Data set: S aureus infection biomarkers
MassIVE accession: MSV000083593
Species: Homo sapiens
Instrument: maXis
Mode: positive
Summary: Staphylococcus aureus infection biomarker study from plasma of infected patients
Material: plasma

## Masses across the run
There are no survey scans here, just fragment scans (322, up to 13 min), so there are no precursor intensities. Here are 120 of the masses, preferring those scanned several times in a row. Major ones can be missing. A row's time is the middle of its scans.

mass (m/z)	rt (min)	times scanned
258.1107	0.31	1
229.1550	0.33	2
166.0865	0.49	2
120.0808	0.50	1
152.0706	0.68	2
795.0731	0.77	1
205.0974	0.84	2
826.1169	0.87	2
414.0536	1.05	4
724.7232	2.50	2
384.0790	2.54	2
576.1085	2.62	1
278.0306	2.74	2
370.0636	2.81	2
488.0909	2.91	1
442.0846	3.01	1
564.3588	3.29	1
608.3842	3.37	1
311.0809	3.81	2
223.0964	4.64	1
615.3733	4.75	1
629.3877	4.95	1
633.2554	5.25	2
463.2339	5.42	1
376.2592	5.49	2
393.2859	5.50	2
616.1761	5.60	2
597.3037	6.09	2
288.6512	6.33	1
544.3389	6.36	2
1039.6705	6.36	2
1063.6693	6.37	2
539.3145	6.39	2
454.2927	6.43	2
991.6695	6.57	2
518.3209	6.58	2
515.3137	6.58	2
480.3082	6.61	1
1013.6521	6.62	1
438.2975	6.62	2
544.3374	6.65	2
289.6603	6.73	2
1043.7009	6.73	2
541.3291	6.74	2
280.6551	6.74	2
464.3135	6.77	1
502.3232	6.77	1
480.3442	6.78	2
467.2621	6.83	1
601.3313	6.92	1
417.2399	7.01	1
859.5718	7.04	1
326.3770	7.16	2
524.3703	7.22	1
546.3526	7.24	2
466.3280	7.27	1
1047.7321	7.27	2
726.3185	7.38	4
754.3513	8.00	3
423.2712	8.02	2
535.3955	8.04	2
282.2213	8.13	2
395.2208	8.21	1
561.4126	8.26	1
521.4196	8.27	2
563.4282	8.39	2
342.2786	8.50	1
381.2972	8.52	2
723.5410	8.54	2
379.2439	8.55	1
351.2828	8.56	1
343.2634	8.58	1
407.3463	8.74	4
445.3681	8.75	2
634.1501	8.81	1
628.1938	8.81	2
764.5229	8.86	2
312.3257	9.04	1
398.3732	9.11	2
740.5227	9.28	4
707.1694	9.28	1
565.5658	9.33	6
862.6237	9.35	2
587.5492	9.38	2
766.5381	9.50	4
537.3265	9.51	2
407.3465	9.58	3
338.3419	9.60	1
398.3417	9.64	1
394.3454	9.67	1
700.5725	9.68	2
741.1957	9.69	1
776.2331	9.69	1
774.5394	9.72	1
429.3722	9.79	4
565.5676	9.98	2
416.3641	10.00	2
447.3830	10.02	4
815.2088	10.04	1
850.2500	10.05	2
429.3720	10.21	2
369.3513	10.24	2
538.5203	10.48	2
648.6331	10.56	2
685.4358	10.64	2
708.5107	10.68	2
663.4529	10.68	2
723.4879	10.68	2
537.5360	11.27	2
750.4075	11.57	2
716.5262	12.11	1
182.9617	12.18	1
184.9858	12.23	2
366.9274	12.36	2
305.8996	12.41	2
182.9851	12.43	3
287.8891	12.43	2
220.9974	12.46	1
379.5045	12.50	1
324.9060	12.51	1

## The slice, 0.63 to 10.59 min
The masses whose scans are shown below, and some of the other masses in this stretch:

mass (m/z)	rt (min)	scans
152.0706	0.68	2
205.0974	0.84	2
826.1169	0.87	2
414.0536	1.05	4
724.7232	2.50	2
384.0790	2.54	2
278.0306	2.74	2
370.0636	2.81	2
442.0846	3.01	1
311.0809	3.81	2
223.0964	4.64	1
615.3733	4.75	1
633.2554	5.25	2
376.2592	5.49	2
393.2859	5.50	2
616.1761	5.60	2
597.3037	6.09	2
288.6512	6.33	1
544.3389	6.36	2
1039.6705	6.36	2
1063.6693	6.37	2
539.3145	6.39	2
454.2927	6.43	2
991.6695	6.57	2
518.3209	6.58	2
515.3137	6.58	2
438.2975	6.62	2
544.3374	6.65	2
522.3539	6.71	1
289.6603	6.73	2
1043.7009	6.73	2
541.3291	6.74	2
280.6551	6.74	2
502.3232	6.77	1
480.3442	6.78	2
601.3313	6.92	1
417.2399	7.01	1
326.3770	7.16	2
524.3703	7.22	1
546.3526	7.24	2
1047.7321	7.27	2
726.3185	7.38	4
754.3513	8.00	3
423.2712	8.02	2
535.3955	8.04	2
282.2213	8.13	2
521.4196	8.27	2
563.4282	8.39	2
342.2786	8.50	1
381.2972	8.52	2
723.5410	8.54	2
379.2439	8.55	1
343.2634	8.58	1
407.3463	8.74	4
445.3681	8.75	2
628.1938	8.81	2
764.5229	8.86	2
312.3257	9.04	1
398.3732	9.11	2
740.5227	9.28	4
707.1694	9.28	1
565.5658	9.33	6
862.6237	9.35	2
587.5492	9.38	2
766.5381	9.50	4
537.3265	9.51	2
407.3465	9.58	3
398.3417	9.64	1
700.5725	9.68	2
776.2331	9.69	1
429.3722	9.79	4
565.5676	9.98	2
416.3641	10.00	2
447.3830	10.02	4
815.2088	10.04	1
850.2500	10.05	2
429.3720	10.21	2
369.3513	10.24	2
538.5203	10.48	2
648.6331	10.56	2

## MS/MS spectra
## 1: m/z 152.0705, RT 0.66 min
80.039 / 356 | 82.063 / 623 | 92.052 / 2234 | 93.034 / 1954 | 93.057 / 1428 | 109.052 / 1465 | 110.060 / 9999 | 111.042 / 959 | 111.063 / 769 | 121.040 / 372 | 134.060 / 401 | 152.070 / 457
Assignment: [M+H]+ of C8H9NO2: Acetaminophen, CC(=O)Nc1ccc(O)cc1. Estimated probability 0.95.
Peaks: 152.070 = C8H10NO2+ (precursor) | 134.060 = C8H8NO+ | 110.060 = C6H8NO+ | 93.034 = C6H5O+ (piece *c1ccc(O)cc1)
Structure candidates for C8H9NO2 [M+H]+, most likely first: Acetaminophen, CC(=O)Nc1ccc(O)cc1, p=95% | none of these, p=5%

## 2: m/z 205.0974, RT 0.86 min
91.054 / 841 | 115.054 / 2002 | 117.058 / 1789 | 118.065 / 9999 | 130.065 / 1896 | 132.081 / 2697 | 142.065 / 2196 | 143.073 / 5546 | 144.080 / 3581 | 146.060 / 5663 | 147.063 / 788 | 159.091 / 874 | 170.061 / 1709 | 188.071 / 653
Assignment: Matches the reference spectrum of Tryptophan. Formula C11H12N2O2, ion [M+H]+, structure c1(CC(N)C(=O)O)c[nH]c2ccccc12. Compound class: Organoheterocyclic compounds / Indoles and derivatives.
Peaks: 188.071 = C11H10NO2+ | 170.061 = C11H8NO+ | 159.091 = C10H11N2+ tryptophan immonium | 146.060 = C9H8NO+ | 144.080 = C10H10N+ | 142.065 = C10H8N+ | 132.081 = C9H10N+ (piece *Cc1c[nH]c2ccccc12) | 130.065 = C9H8N+ indolylmethyl (quinolinium) | 118.065 = C8H8N+ (piece *c1c[nH]c2ccccc12) | 115.054 = C9H7+ | 91.054 = C7H7+

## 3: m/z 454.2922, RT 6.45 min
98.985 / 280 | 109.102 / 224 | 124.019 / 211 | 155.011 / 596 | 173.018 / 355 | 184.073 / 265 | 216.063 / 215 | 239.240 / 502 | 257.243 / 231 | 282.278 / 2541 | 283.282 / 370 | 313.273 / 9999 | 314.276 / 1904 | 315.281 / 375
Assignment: lysophosphatidylethanolamine; LPE 16:0; C21H44NO7P; [M+H]+.
Peaks: 313.273 = C19H37O3+ | 282.278 = C18H36NO+ | 155.011 = C3H8O5P+

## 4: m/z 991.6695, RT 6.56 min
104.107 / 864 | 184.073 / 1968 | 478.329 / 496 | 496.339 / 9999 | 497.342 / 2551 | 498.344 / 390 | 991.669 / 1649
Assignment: Ion formula C48H101N2O14P2+; adduct and structure open. Estimated probability 0.98. Class: Glycerophospholipids.
Peaks: 991.669 = C48H101N2O14P2+ (precursor) | 184.073 = C5H15NO4P+ | 104.107 = C5H14NO+

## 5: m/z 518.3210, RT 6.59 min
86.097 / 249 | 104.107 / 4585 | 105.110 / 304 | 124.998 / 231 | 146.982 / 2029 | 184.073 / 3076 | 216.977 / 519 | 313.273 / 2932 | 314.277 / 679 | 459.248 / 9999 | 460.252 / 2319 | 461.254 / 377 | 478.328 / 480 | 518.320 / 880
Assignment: Level 3: C24H50NO7P | [M+Na]+ | LPC 16:0 or isomer. Belongs to lysophosphatidylcholine.
Peaks: 518.320 = C24H50NNaO7P+ (precursor) | 459.248 = C21H41NaO7P+ | 313.273 = C19H37O3+ | 146.982 = C2H5NaO4P+ | 104.107 = C5H14NO+ | 86.097 = C5H12N+

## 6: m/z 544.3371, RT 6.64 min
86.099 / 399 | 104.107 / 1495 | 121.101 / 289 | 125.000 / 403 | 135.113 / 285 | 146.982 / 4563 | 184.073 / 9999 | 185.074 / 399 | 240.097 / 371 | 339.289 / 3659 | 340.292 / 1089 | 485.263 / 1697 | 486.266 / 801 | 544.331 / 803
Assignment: Ion formula C26H52NNaO7P+; adduct and structure open. Estimated probability 0.95. Class: Glycerophospholipids.
Peaks: 485.263 = C23H43NaO7P+ | 146.982 = C2H5NaO4P+ | 104.107 = C5H14NO+

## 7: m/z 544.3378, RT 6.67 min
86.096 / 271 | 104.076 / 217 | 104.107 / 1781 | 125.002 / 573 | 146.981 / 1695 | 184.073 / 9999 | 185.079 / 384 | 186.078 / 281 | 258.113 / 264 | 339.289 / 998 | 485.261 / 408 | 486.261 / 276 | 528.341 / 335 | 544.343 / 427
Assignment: Ion formula C26H52NNaO7P+; adduct and structure open. Estimated probability 0.95. Class: Glycerophospholipids.
Peaks: 544.343 = C26H52NNaO7P+ (precursor) | 485.261 = C23H43NaO7P+ | 146.981 = C2H5NaO4P+ | 104.107 = C5H14NO+

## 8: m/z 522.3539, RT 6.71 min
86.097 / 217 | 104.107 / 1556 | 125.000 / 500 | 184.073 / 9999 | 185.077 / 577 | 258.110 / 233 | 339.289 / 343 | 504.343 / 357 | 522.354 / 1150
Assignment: Fragments are those of a lysophosphatidylcholine. Mass fits LPC 18:1, C26H52NO7P, as [M+H]+.
Peaks: 522.354 = C26H53NO7P+ (precursor) | 184.073 = C5H15NO4P+ | 125.000 = C2H6O4P+ | 104.107 = C5H14NO+

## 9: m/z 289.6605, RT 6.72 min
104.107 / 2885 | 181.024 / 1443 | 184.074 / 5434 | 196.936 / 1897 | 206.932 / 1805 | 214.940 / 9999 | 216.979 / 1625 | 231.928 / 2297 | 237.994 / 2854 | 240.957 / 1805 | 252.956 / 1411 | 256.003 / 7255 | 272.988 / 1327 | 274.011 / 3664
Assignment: Unassigned.

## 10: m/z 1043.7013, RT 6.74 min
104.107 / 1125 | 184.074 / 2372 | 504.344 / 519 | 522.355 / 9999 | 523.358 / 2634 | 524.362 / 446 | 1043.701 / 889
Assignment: Elutes with scan 8, and together they fit one molecule, C26H52NO7P, as [M+H]+ there and [2M+H]+ here. The ion is then C52H105N2O14P2+.

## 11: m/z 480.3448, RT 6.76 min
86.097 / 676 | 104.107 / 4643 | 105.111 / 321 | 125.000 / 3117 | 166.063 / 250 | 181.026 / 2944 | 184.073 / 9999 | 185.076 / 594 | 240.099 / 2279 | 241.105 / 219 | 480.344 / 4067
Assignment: Ion formula C24H51NO6P+; adduct and structure open. Estimated probability 1.00. Class: Glycerophospholipids.
Peaks: 480.344 = C24H51NO6P+ (precursor) | 240.099 = C8H19NO5P+ | 184.073 = C5H15NO4P+ | 181.026 = C5H10O5P+ | 125.000 = C2H6O4P+ | 104.107 = C5H14NO+ | 86.097 = C5H12N+

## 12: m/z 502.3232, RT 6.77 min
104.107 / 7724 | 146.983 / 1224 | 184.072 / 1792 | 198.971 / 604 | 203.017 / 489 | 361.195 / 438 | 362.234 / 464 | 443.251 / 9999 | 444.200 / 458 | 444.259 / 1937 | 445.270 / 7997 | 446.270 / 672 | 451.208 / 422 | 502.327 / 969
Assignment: [M+Na]+ of C24H50NO6P. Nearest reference: LPC O-16:1; the fit is partial. Class: ether lysophosphatidylcholine.
Peaks: 502.327 = C24H50NNaO6P+ (precursor) | 445.270 = C21H43NaO6P+ | 443.251 = C21H41NaO6P+ | 104.107 = C5H14NO+

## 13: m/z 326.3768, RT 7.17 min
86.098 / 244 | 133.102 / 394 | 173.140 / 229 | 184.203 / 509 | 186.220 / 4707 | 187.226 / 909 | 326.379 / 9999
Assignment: Ion formula C22H48N+; adduct and structure open. This scan alone may not settle the call.

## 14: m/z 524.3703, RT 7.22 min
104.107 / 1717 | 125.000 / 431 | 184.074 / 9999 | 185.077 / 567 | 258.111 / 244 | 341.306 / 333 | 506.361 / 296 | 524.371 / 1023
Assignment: Fragments are those of a lysophosphatidylcholine. Mass fits LPC 18:0, C26H54NO7P, as [M+H]+.
Peaks: 524.371 = C26H55NO7P+ (precursor) | 184.074 = C5H15NO4P+ | 125.000 = C2H6O4P+ | 104.107 = C5H14NO+

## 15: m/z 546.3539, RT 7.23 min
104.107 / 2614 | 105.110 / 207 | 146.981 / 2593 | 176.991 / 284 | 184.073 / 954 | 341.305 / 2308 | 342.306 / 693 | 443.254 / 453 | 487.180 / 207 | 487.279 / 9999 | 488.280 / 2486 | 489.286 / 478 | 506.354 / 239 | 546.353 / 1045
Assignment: Comes out with scan 14, and the two masses fit one molecule, C26H54NO7P, as [M+H]+ there and [M+Na]+ here. [M+Na]+ of LPC 18:0, C26H54NO7P; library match, given at the level the spectrum supports. (lysophosphatidylcholine).
Peaks: 546.353 = C26H54NNaO7P+ (precursor) | 487.279 = C23H45NaO7P+ | 443.254 = C21H41NaO6P+ | 341.305 = C21H41O3+ | 176.991 = C3H7NaO5P+ | 146.981 = C2H5NaO4P+ | 104.107 = C5H14NO+

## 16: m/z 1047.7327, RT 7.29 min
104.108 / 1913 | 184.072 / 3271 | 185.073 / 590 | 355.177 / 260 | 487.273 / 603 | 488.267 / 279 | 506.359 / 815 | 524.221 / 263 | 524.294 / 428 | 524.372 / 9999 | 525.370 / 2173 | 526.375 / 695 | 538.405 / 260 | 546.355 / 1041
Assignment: Comes out with scan 14, and the two masses fit one molecule, C26H54NO7P, as [M+H]+ there and [2M+H]+ here. The ion is then C52H109N2O14P2+.

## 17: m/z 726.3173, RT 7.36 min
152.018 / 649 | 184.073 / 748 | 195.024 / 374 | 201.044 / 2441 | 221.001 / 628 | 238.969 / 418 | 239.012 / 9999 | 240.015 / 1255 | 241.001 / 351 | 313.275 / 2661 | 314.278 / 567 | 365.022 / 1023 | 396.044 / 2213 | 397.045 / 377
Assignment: No annotation.

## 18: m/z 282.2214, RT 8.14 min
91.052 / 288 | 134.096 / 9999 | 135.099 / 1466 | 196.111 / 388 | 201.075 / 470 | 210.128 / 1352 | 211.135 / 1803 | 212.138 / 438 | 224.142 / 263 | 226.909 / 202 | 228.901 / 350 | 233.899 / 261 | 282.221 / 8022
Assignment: Tentatively N-phenyl-4-(2,4,4-trimethylpentan-2-yl)aniline, CC(C)(C)CC(C)(C)c1ccc(Nc2ccccc2)cc1 (C20H27N, [M+H]+). Estimated probability 0.56. Class: Benzene and substituted derivatives.
Peaks: 282.221 = C20H28N+ (precursor) | 210.128 = C15H16N+ | 134.096 = C9H12N+
Structure candidates for C20H27N [M+H]+, most likely first: N-phenyl-4-(2,4,4-trimethylpentan-2-yl)aniline, CC(C)(C)CC(C)(C)c1ccc(Nc2ccccc2)cc1, p=56% | DBDPA, CC(C)(C)c1ccc(Nc2ccc(C(C)(C)C)cc2)cc1, p=10% | 4-(2-methylheptan-2-yl)-N-phenylaniline, CCCCCC(C)(C)c1ccc(Nc2ccccc2)cc1, p=6% | none of these, p=28%

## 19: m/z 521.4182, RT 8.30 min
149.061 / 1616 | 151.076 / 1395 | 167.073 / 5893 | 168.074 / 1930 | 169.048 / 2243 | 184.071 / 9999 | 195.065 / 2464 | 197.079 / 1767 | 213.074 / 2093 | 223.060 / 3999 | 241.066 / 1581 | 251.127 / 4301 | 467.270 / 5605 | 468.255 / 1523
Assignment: Unassigned.

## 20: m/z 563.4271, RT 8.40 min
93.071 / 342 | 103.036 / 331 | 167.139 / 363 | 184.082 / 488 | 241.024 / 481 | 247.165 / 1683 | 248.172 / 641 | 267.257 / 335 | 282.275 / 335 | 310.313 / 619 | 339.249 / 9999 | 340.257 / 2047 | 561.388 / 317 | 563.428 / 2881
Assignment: Ion C32H60NaO6+, likely [M+Na]+ of C32H60O6; structure open. This scan alone may not settle the call. Estimated probability 0.72.
Peaks: 563.428 = C32H60NaO6+ (precursor) | 339.249 = C18H36NaO4+ | 247.165 = C14H24NaO2+

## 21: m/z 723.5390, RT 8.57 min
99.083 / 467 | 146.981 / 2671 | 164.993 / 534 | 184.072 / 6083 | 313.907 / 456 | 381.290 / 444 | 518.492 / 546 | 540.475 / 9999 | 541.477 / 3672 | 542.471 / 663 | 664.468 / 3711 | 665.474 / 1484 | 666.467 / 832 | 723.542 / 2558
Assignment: Ion C39H77N2NaO6P+, likely [M+Na]+ of C39H77N2O6P; structure open. Estimated probability 0.97. Class: Sphingolipids.
Peaks: 723.542 = C39H77N2NaO6P+ (precursor) | 664.468 = C36H68NNaO6P+

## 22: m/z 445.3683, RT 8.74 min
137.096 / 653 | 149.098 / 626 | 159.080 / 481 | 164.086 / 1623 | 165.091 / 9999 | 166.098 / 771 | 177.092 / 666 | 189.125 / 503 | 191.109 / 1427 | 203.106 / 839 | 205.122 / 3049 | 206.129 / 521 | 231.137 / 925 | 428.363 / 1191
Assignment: Ion formula C29H49O3+; adduct and structure open. Estimated probability 1.00. Class: Prenol lipids.
Peaks: 231.137 = C15H19O2+ | 205.122 = C13H17O2+ | 203.106 = C13H15O2+ | 177.092 = C11H13O2+ | 165.091 = C10H13O2+ | 159.080 = C11H11O+ | 137.096 = C9H13O+

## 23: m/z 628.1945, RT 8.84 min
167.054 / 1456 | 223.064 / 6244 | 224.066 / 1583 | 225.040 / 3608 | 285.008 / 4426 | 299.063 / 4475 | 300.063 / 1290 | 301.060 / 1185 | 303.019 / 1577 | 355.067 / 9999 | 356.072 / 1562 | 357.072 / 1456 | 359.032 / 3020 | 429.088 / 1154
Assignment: Likely siloxane background ion. Estimated probability 0.95.

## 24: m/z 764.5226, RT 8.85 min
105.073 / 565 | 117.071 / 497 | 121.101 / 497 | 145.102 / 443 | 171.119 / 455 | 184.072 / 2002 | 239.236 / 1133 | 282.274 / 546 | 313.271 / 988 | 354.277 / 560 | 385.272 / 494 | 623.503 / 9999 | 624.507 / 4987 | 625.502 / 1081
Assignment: Ion formula C43H75NO8P+; adduct and structure open. Estimated probability 0.99. Class: Glycerophospholipids.
Peaks: 623.503 = C41H67O4+ | 354.277 = C17H41NO4P+ | 239.236 = C16H31O+ | 145.102 = C11H13+ | 121.101 = C9H13+

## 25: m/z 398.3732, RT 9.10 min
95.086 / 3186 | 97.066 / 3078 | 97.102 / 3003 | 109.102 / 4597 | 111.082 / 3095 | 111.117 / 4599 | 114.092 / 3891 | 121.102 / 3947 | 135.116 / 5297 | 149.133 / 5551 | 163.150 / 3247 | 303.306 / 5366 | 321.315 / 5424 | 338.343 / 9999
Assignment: Low-mass fragments fit 163.150 C12H19+, 149.133 C11H17+, 121.102 C9H13+, 111.117 C8H15+, 111.082 C7H11O+, 109.102 C8H13+, 97.102 C7H13+, 95.086 C7H11+. Formula candidates: C23H48N3O2+, score 0.30.

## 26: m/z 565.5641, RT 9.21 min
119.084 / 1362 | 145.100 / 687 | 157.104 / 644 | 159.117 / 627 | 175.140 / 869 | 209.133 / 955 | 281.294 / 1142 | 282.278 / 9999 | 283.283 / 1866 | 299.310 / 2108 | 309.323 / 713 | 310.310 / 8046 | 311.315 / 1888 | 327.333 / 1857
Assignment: [M+H]+ of C36H72N2O2; a weak lead is N-[2-(hexadecanoylamino)ethyl]octadecanamide, CCCCCCCCCCCCCCCCCC(=O)NCCNC(=O)CCCCCCCCCCCCCCC or something close to it. This scan alone may not settle the call. Estimated probability 0.61.
Peaks: 310.310 = C20H40NO+ | 282.278 = C18H36NO+ | 281.294 = C18H37N2+ | 159.117 = C12H15+ | 145.100 = C11H13+ | 119.084 = C9H11+

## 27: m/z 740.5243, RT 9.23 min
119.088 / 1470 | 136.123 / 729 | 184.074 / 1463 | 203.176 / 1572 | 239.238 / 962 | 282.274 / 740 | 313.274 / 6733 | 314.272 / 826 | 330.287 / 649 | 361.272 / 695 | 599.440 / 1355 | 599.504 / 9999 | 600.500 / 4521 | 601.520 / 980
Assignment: Ion formula C41H75NO8P+; adduct and structure open. Estimated probability 1.00. Class: Glycerophospholipids.
Peaks: 601.520 = C39H69O4+ | 600.500 = C38H66NO4+ | 599.504 = C39H67O4+ | 361.272 = C23H37O3+ | 313.274 = C19H37O3+ | 239.238 = C16H31O+ | 184.074 = C5H15NO4P+

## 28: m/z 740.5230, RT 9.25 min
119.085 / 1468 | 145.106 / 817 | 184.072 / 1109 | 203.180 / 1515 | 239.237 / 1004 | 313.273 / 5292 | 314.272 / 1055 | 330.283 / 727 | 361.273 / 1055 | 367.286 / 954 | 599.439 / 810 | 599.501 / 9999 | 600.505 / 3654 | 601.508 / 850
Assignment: Ion formula C41H75NO8P+; adduct and structure open. Estimated probability 1.00. Class: Glycerophospholipids.
Peaks: 599.501 = C39H67O4+ | 367.286 = C22H39O4+ | 361.273 = C23H37O3+ | 313.273 = C19H37O3+ | 239.237 = C16H31O+ | 203.180 = C15H23+ | 184.072 = C5H15NO4P+ | 119.085 = C9H11+

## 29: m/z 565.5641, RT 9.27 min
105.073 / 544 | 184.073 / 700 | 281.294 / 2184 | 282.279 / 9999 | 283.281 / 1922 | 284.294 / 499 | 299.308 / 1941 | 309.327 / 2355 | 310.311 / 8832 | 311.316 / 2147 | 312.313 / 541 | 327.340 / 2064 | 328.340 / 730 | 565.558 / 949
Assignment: Likely N-[2-(hexadecanoylamino)ethyl]octadecanamide, CCCCCCCCCCCCCCCCCC(=O)NCCNC(=O)CCCCCCCCCCCCCCC or a close isomer (C36H72N2O2, [M+H]+). Estimated probability 0.72.
Peaks: 310.311 = C20H40NO+ | 309.327 = C20H41N2+ | 299.308 = C18H39N2O+ | 284.294 = C18H38NO+ | 282.279 = C18H36NO+ | 281.294 = C18H37N2+

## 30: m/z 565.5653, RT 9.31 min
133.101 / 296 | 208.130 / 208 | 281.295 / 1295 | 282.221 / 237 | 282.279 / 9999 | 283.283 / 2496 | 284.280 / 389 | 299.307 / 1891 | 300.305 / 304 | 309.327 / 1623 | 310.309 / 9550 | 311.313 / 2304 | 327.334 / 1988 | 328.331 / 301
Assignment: Likely N-[2-(hexadecanoylamino)ethyl]octadecanamide, CCCCCCCCCCCCCCCCCC(=O)NCCNC(=O)CCCCCCCCCCCCCCC or a close isomer (C36H72N2O2, [M+H]+). Estimated probability 0.73. Class: Fatty Acyls.
Peaks: 310.309 = C20H40NO+ | 309.327 = C20H41N2+ | 299.307 = C18H39N2O+ | 282.279 = C18H36NO+ | 281.295 = C18H37N2+

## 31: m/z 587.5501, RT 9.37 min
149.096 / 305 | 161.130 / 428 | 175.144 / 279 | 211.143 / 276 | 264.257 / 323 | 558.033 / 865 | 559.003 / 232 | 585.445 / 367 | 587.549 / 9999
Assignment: Comes out with scan 29, and together they fit one molecule, C36H72N2O2, as [M+H]+ there and [M+Na]+ here. That would make the ion C36H72N2NaO2+.
Peaks: 587.549 = C36H72N2NaO2+ (precursor) | 175.144 = C8H19N2O2+ | 149.096 = C10H13O+

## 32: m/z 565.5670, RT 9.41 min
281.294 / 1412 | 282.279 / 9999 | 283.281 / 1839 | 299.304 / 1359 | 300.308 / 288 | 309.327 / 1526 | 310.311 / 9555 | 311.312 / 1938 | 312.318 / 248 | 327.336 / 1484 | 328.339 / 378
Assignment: Likely N-[2-(hexadecanoylamino)ethyl]octadecanamide, CCCCCCCCCCCCCCCCCC(=O)NCCNC(=O)CCCCCCCCCCCCCCC or a close isomer (C36H72N2O2, [M+H]+). Estimated probability 0.73. Class: Fatty Acyls.
Peaks: 327.336 = C20H43N2O+ | 310.311 = C20H40NO+ | 309.327 = C20H41N2+ | 299.304 = C18H39N2O+ | 282.279 = C18H36NO+ | 281.294 = C18H37N2+

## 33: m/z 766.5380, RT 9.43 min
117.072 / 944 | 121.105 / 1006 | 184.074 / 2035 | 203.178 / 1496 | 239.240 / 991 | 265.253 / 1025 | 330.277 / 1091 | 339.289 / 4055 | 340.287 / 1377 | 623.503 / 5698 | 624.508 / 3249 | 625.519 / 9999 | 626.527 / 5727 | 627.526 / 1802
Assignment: Ion formula C43H77NO8P+; adduct and structure open. Estimated probability 0.99. Class: Glycerophospholipids.
Peaks: 626.527 = C37H73NO4P+ | 340.287 = C20H38NO3+ | 339.289 = C21H39O3+ | 265.253 = C18H33O+ | 184.074 = C5H15NO4P+

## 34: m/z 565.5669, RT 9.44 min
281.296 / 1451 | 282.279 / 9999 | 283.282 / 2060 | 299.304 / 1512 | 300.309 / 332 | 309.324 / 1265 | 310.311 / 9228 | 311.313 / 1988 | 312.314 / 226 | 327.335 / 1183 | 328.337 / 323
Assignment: Likely N-[2-(hexadecanoylamino)ethyl]octadecanamide, CCCCCCCCCCCCCCCCCC(=O)NCCNC(=O)CCCCCCCCCCCCCCC or a close isomer (C36H72N2O2, [M+H]+). Estimated probability 0.73. Class: Fatty Acyls.
Peaks: 327.335 = C20H43N2O+ | 310.311 = C20H40NO+ | 309.324 = C20H41N2+ | 299.304 = C18H39N2O+ | 282.279 = C18H36NO+ | 281.296 = C18H37N2+

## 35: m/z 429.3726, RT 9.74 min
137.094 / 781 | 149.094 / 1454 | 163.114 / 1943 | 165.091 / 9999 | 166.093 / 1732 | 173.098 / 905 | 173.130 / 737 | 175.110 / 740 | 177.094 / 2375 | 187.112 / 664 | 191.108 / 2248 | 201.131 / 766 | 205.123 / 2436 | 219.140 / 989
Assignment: Ion formula C29H49O2+; adduct and structure open. This scan alone may not settle the call. Estimated probability 0.94.
Peaks: 205.123 = C13H17O2+ | 191.108 = C12H15O2+ | 187.112 = C13H15O+ | 165.091 = C10H13O2+

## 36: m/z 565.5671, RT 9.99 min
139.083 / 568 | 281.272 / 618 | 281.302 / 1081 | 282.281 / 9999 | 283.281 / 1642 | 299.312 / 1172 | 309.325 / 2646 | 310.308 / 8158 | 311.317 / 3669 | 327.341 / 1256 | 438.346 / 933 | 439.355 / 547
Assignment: Likely N-[2-(hexadecanoylamino)ethyl]octadecanamide, CCCCCCCCCCCCCCCCCC(=O)NCCNC(=O)CCCCCCCCCCCCCCC or a close isomer (C36H72N2O2, [M+H]+). Estimated probability 0.74. Class: Fatty Acyls. This scan alone may not settle the call.
Peaks: 309.325 = C20H41N2+ | 282.281 = C18H36NO+

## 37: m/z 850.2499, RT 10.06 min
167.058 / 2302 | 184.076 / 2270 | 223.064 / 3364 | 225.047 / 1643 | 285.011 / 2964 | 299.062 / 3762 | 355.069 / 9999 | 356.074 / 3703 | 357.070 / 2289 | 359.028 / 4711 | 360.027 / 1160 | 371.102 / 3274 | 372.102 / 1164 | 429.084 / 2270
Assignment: Likely siloxane background ion. Estimated probability 0.95.

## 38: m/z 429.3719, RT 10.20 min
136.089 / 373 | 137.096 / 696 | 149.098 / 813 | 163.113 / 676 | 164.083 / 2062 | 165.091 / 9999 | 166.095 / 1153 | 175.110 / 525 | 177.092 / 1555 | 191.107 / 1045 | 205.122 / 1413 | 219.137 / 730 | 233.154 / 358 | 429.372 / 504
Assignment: Ion C29H49O2+, likely [M+H]+ of C29H48O2; structure open. Estimated probability 0.74. Class: Prenol lipids.
Peaks: 429.372 = C29H49O2+ (precursor) | 219.137 = C14H19O2+ | 205.122 = C13H17O2+ | 191.107 = C12H15O2+ | 177.092 = C11H13O2+ | 165.091 = C10H13O2+ | 163.113 = C11H15O+ | 137.096 = C9H13O+

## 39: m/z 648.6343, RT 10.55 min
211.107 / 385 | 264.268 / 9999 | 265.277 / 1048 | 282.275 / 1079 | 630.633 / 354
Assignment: Tentatively the lipid Cer 42:2;O2 (C42H81NO3, [M+H]+). Estimated probability 0.60.
Peaks: 264.268 = C18H34N+

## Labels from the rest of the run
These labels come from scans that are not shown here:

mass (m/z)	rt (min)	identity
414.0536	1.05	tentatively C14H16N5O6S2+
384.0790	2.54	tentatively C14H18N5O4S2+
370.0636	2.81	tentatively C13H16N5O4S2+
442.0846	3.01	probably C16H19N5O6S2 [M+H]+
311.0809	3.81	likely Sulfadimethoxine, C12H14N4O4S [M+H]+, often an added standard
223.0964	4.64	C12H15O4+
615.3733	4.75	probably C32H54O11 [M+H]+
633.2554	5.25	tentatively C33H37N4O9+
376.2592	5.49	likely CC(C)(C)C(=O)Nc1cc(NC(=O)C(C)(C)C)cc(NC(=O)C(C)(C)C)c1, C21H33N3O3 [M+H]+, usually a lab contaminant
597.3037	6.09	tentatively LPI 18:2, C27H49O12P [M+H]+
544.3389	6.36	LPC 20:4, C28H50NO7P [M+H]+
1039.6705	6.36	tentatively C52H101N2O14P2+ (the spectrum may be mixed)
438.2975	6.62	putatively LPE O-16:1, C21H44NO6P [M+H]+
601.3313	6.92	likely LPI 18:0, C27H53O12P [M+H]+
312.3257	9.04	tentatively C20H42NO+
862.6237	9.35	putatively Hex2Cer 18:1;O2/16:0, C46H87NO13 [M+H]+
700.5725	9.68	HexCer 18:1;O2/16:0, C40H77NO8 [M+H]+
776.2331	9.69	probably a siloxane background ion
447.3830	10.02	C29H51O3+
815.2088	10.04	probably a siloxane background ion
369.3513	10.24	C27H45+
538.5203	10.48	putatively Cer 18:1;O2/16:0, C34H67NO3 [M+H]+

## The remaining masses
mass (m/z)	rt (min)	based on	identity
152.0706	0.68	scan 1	Acetaminophen, C8H9NO2 [M+H]+
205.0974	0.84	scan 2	putatively Tryptophan, C11H12N2O2 [M+H]+
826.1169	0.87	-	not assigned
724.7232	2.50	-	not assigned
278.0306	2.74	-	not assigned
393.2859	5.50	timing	probably [M+NH4]+ of the molecule that gives 376.2592 (C21H33N3O3), usually a lab contaminant
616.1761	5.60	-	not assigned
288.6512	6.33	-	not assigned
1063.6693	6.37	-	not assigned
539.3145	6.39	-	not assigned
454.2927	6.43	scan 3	LPE 16:0, C21H44NO7P [M+H]+
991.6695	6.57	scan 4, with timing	probably [2M+H]+ of the molecule that gives 518.3209 (tentatively LPC 16:0 or an isomer)
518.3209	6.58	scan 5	tentatively LPC 16:0 or an isomer, C24H50NO7P [M+Na]+
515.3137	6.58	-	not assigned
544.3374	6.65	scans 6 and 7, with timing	probably [M+Na]+ of the molecule that gives 522.3539 (LPC 18:1)
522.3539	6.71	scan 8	LPC 18:1, C26H52NO7P [M+H]+
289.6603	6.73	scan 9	not assigned
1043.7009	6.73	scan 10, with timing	probably [2M+H]+ of the molecule that gives 522.3539 (LPC 18:1)
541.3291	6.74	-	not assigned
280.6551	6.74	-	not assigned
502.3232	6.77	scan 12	tentatively LPC O-16:1 or an isomer, C24H50NO6P [M+Na]+
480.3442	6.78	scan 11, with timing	probably [M+H]+ of the molecule that gives 502.3232 (tentatively LPC O-16:1 or an isomer)
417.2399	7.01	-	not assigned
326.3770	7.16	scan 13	probably C22H48N+
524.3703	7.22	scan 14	LPC 18:0, C26H54NO7P [M+H]+
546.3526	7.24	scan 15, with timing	probably [M+Na]+ of the molecule that gives 524.3703 (LPC 18:0)
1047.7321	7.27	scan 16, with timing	probably [2M+H]+ of the molecule that gives 524.3703 (LPC 18:0)
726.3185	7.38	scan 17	not assigned
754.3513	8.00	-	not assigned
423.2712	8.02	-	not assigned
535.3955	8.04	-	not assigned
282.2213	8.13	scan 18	tentatively N-phenyl-4-(2,4,4-trimethylpentan-2-yl)aniline, C20H27N [M+H]+, usually a lab contaminant
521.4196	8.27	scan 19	not assigned
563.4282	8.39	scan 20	probably C32H60O6 [M+Na]+
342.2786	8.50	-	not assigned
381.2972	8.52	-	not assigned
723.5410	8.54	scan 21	probably C39H77N2O6P [M+Na]+
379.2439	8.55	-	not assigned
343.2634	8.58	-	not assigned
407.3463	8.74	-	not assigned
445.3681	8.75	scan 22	C29H49O3+
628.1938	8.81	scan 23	probably a siloxane background ion
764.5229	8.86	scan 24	C43H75NO8P+
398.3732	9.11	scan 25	not assigned
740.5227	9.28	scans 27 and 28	C41H75NO8P+
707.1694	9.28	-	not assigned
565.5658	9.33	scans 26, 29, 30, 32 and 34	likely N-[2-(hexadecanoylamino)ethyl]octadecanamide or an isomer, C36H72N2O2 [M+H]+, usually a lab contaminant
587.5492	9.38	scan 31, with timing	probably [M+Na]+ of the molecule that gives 565.5658 (likely N-[2-(hexadecanoylamino)ethyl]octadecanamide or an isomer), usually a lab contaminant
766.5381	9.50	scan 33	C43H77NO8P+
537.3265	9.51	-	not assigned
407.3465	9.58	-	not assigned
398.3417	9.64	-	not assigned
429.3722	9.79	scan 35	probably C29H49O2+
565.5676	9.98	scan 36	likely N-[2-(hexadecanoylamino)ethyl]octadecanamide or an isomer, C36H72N2O2 [M+H]+, usually a lab contaminant
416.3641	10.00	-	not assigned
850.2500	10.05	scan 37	probably a siloxane background ion
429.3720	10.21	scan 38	probably C29H48O2 [M+H]+
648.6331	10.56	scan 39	tentatively Cer 42:2;O2, C42H81NO3 [M+H]+

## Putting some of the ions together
- At 5.49 min, 2 masses probably come from one molecule, likely CC(C)(C)C(=O)Nc1cc(NC(=O)C(C)(C)C)cc(NC(=O)C(C)(C)C)c1 (C21H33N3O3), usually a lab contaminant: 376.2592 [M+H]+ and 393.2859 [M+NH4]+.
- At 6.58 min, 2 masses probably come from one molecule, tentatively LPC 16:0 or an isomer (C24H50NO7P): 518.3209 [M+Na]+ and 991.6695 [2M+H]+.
- At 6.71 min, 3 masses probably come from one molecule, LPC 18:1 (C26H52NO7P): 522.3539 [M+H]+, 544.3374 [M+Na]+ and 1043.7009 [2M+H]+.
- At 6.77 min, 2 masses probably come from one molecule, tentatively LPC O-16:1 or an isomer (C24H50NO6P): 502.3232 [M+Na]+ and 480.3442 [M+H]+.
- At 7.22 min, 3 masses probably come from one molecule, LPC 18:0 (C26H54NO7P): 524.3703 [M+H]+, 546.3526 [M+Na]+ and 1047.7321 [2M+H]+.
- At 9.33 min, 2 masses probably come from one molecule, likely N-[2-(hexadecanoylamino)ethyl]octadecanamide or an isomer (C36H72N2O2), usually a lab contaminant: 565.5658 [M+H]+ and 587.5492 [M+Na]+.